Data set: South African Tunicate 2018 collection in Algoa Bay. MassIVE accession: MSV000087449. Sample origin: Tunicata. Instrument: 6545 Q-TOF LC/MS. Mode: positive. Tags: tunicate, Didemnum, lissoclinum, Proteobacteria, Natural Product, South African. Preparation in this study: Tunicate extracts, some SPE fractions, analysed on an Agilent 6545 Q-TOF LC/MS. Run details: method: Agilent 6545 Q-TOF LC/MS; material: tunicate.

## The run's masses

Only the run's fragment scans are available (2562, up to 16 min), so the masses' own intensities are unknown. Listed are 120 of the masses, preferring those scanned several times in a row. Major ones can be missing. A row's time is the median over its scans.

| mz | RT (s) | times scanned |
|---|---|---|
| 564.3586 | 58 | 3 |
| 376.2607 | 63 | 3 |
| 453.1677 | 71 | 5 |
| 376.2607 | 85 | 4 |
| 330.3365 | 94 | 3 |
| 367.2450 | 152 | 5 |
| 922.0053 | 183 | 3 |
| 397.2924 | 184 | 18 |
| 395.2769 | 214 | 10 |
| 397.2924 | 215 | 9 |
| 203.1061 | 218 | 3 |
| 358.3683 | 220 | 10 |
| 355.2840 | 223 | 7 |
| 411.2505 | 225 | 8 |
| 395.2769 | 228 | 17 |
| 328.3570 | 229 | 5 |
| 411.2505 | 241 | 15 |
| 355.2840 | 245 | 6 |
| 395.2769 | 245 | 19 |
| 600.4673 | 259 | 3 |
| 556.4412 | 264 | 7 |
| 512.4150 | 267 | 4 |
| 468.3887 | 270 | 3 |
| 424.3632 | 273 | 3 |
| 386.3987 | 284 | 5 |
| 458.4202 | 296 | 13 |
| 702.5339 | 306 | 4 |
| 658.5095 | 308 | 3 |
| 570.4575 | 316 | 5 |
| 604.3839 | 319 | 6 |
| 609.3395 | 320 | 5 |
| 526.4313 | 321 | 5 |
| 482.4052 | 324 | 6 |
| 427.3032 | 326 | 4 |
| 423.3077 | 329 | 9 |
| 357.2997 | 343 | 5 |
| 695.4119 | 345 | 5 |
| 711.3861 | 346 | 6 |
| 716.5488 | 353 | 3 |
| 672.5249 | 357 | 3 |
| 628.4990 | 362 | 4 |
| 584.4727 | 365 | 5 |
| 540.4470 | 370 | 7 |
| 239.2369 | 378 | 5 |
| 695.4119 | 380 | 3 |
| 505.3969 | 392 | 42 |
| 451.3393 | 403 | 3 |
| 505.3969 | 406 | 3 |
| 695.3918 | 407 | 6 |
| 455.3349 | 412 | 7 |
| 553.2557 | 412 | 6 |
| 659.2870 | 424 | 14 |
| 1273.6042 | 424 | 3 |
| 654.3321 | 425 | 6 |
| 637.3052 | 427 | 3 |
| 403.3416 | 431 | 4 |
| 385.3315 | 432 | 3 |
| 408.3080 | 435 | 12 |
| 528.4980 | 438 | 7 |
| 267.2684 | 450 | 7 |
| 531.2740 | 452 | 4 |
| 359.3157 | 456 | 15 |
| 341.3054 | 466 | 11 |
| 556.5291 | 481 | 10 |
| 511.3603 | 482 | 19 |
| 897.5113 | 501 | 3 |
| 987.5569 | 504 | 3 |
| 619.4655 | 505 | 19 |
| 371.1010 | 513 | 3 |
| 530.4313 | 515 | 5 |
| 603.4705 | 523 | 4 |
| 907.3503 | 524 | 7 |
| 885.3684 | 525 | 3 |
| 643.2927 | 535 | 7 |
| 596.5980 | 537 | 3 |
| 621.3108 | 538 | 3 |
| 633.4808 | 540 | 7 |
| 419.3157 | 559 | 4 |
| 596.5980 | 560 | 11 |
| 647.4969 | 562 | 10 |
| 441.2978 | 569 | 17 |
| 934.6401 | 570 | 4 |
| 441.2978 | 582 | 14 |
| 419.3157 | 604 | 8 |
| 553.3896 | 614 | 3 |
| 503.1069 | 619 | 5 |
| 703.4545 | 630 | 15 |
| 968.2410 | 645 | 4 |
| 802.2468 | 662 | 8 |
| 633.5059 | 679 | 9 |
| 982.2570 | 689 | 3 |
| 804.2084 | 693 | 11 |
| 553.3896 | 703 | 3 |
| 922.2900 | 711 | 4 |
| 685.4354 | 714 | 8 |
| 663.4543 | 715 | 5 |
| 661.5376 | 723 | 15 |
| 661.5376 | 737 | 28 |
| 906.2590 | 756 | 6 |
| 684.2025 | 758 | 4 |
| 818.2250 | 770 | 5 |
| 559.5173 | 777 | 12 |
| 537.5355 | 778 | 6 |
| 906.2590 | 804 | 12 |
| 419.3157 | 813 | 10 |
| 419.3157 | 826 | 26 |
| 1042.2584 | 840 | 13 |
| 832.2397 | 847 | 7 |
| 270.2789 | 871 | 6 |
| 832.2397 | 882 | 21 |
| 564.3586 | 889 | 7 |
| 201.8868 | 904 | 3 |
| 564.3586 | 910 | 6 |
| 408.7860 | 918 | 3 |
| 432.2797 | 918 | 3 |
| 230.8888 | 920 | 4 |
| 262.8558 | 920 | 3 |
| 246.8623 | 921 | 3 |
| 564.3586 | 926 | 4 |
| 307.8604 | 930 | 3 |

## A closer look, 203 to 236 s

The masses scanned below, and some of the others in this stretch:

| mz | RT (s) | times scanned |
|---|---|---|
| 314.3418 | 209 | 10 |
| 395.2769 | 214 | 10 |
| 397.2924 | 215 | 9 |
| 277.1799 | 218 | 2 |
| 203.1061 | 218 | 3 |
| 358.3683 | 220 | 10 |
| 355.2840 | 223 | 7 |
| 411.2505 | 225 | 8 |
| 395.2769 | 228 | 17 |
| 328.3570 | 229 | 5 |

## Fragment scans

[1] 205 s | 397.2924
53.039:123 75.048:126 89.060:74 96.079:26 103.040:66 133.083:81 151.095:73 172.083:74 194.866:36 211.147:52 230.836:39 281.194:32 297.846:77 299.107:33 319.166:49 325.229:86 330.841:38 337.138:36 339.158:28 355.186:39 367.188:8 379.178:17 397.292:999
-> Fragments with one fitting formula: 103.040 C4H7O3+, 89.060 C4H9O2+, 53.039 C4H5+. Possible markers: 89.060 (polyethylene glycol unit).

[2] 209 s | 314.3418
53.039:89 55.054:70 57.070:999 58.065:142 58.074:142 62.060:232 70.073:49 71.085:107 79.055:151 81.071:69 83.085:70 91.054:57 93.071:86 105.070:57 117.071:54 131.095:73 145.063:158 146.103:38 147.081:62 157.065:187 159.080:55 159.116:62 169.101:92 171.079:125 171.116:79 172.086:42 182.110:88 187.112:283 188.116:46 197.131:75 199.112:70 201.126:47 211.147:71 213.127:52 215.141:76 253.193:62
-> Composition C20H44NO+; not identified further. (p = 0.92).
Peak formulas, by exact mass: 53.039: C4H5+; 55.054: C4H7+; 57.070: C4H9+; 58.065: C3H8N+; 62.060: C2H8NO+; 71.085: C5H11+; 83.085: C6H11+

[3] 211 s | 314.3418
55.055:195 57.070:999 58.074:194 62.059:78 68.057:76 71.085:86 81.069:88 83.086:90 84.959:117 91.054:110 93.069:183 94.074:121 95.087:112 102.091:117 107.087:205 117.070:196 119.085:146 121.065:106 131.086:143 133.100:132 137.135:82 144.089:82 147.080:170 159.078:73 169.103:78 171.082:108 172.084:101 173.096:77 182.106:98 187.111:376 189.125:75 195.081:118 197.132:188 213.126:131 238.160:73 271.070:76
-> Best ion formula, uncertain: C20H44NO+.

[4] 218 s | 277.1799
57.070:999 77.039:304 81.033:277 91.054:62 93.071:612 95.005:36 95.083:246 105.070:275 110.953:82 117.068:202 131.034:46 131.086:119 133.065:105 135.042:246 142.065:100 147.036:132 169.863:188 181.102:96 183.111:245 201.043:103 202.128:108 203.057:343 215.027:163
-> Composition C17H25O3+; not identified further. (p = 0.95).
Peak formulas, by exact mass: 57.070: C4H9+; 77.039: C6H5+; 81.033: C5H5O+; 91.054: C7H7+; 93.071: C7H9+; 105.070: C8H9+; 131.086: C10H11+; 133.065: C9H9O+

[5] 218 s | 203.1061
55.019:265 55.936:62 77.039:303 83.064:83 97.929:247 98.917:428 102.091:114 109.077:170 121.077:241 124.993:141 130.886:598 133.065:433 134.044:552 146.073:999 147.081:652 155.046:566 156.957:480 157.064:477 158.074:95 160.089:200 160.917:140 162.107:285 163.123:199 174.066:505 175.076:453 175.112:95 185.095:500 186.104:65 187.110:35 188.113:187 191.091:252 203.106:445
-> Best ion formula, uncertain: C13H15O2+.

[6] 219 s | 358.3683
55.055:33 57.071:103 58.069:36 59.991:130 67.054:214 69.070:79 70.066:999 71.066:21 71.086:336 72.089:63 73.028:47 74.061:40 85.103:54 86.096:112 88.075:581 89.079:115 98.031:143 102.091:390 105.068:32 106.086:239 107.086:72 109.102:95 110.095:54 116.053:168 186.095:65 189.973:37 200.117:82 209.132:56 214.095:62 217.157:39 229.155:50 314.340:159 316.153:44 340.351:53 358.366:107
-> Likely formula C22H47NO2 ([M+H]+, ion C22H48NO2+). (p = 0.77).
Peak formulas, by exact mass: 57.071: C4H9+; 67.054: C5H7+; 69.070: C5H9+; 70.066: C4H8N+; 71.086: C5H11+; 73.028: C3H5O2+; 74.061: C3H8NO+; 86.096: C5H12N+; 88.075: C4H10NO+; 102.091: C5H12NO+; 106.086: C4H12NO2+; 107.086: C8H11+; 314.340: C20H44NO+; 358.366: C22H48NO2+ precursor
Possible structures for C22H47NO2 [M+H]+ (probability): 0.18 Stearyldiethanolamine, CCCCCCCCCCCCCCCCCCN(CCO)CCO; 0.82 something else

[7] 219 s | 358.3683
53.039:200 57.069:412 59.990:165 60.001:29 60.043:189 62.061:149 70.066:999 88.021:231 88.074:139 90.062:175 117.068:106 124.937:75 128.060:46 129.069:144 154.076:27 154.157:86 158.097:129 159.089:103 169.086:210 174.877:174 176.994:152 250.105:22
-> Composition C22H48NO2+; not identified further. (p = 0.91).
Peak formulas, by exact mass: 53.039: C4H5+; 57.069: C4H9+

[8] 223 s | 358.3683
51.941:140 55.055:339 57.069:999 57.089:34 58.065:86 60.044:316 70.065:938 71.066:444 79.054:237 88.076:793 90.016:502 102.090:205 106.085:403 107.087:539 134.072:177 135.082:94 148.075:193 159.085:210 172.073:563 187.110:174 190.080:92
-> Composition C22H48NO2+; not identified further. (p = 0.97).
Peak formulas, by exact mass: 55.055: C4H7+; 57.069: C4H9+; 58.065: C3H8N+; 60.044: C2H6NO+; 70.065: C4H8N+; 79.054: C6H7+; 88.076: C4H10NO+; 102.090: C5H12NO+; 106.085: C4H12NO2+
Possible structures (probability): 0.13 Stearyldiethanolamine, CCCCCCCCCCCCCCCCCCN(CCO)CCO as [M+H]+; 0.05 behenic-acid, CCCCCCCCCCCCCCCCCCCCCC(=O)O as [M+NH4]+; 0.82 something else

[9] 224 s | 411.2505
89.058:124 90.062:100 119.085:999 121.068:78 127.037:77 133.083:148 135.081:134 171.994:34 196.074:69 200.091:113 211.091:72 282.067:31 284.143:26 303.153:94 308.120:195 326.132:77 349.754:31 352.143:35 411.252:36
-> Best ion formula, uncertain: C24H36NaO4+. A better scan would help confirm this. (p = 0.87).
Peak formulas, by exact mass: 119.085: C9H11+; 127.037: C4H8NaO3+; 135.081: C9H11O+; 411.252: C24H36NaO4+ precursor

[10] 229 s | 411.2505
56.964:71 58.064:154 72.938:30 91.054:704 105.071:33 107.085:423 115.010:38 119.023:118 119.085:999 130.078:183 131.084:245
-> Best ion formula, uncertain: C24H36NaO4+. A better scan would help confirm this. (p = 0.85).
Peak formulas, by exact mass: 91.054: C7H7+; 107.085: C8H11+; 119.085: C9H11+; 130.078: C10H10+•

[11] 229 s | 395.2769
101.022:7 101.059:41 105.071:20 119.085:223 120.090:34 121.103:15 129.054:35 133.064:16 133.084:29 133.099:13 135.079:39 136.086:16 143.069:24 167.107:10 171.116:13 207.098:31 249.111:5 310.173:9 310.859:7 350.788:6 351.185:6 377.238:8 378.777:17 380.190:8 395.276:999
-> Fragments with one fitting formula: 171.116 C13H15+, 136.086 C7H10N3+, 119.085 C9H11+. Formula candidates: C19H35N6O3+, score 0.09.

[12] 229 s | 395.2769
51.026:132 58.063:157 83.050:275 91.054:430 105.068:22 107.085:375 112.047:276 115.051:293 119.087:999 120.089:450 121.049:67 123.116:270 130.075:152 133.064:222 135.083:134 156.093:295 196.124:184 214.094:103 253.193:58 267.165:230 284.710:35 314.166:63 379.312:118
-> Fragments with one fitting formula: 123.116 C9H15+, 107.085 C8H11+, 91.054 C7H7+. Possible markers: 91.054 (benzyl or tropylium).

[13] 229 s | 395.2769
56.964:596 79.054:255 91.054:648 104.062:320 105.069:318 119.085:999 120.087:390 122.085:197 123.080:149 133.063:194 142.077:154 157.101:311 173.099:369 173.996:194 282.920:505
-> Fragments with one fitting formula: 157.101 C12H13+, 119.085 C9H11+, 105.069 C8H9+, 91.054 C7H7+, 79.054 C6H7+. Possible markers: 91.054 (benzyl or tropylium).

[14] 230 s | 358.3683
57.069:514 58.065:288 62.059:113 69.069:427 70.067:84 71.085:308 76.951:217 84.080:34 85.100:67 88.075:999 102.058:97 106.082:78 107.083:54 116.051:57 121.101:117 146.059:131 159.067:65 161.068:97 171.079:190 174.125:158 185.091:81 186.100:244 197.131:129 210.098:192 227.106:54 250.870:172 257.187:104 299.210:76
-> Likely formula C22H47NO2 ([M+H]+, ion C22H48NO2+). (p = 0.72).
Peak formulas, by exact mass: 57.069: C4H9+; 58.065: C3H8N+; 69.069: C5H9+; 71.085: C5H11+; 88.075: C4H10NO+; 121.101: C9H13+
Possible structures (probability): 0.08 behenic-acid, CCCCCCCCCCCCCCCCCCCCCC(=O)O as [M+NH4]+; 0.06 Stearyldiethanolamine, CCCCCCCCCCCCCCCCCCN(CCO)CCO as [M+H]+; 0.86 something else

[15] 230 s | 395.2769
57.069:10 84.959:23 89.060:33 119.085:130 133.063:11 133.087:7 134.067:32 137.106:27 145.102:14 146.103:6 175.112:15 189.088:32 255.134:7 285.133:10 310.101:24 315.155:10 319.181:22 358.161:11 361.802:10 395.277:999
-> Fragments with one fitting formula: 145.102 C11H13+, 119.085 C9H11+, 89.060 C4H9O2+, 57.069 C4H9+. Possible markers: 89.060 (polyethylene glycol unit).

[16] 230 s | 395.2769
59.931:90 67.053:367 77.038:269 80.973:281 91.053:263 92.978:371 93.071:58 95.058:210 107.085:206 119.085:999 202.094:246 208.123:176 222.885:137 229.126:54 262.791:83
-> Fragments with one fitting formula: 119.085 C9H11+, 107.085 C8H11+, 77.038 C6H5+.

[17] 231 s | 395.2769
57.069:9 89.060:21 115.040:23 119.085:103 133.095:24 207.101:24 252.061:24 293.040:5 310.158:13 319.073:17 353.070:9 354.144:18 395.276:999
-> Fragments with one fitting formula: 119.085 C9H11+, 89.060 C4H9O2+, 57.069 C4H9+. Possible markers: 89.060 (polyethylene glycol unit).

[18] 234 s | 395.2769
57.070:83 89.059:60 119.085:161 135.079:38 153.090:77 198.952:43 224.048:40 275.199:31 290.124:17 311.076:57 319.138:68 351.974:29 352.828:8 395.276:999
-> Fragments with one fitting formula: 119.085 C9H11+, 89.059 C4H9O2+, 57.070 C4H9+. Possible markers: 89.059 (polyethylene glycol unit).

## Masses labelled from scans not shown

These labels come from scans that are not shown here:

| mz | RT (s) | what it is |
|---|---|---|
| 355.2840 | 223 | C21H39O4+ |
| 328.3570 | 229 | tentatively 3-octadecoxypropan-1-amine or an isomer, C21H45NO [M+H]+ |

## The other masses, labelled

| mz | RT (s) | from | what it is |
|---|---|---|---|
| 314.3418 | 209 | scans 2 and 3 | C20H44NO+ |
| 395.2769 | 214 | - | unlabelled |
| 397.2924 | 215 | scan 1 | unlabelled |
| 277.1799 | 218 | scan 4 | C17H25O3+ |
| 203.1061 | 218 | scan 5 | tentatively C13H15O2+ |
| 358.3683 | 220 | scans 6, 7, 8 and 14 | probably C22H47NO2 [M+H]+ |
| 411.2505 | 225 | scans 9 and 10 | tentatively C24H36NaO4+ |
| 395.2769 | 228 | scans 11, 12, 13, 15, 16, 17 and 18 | unlabelled |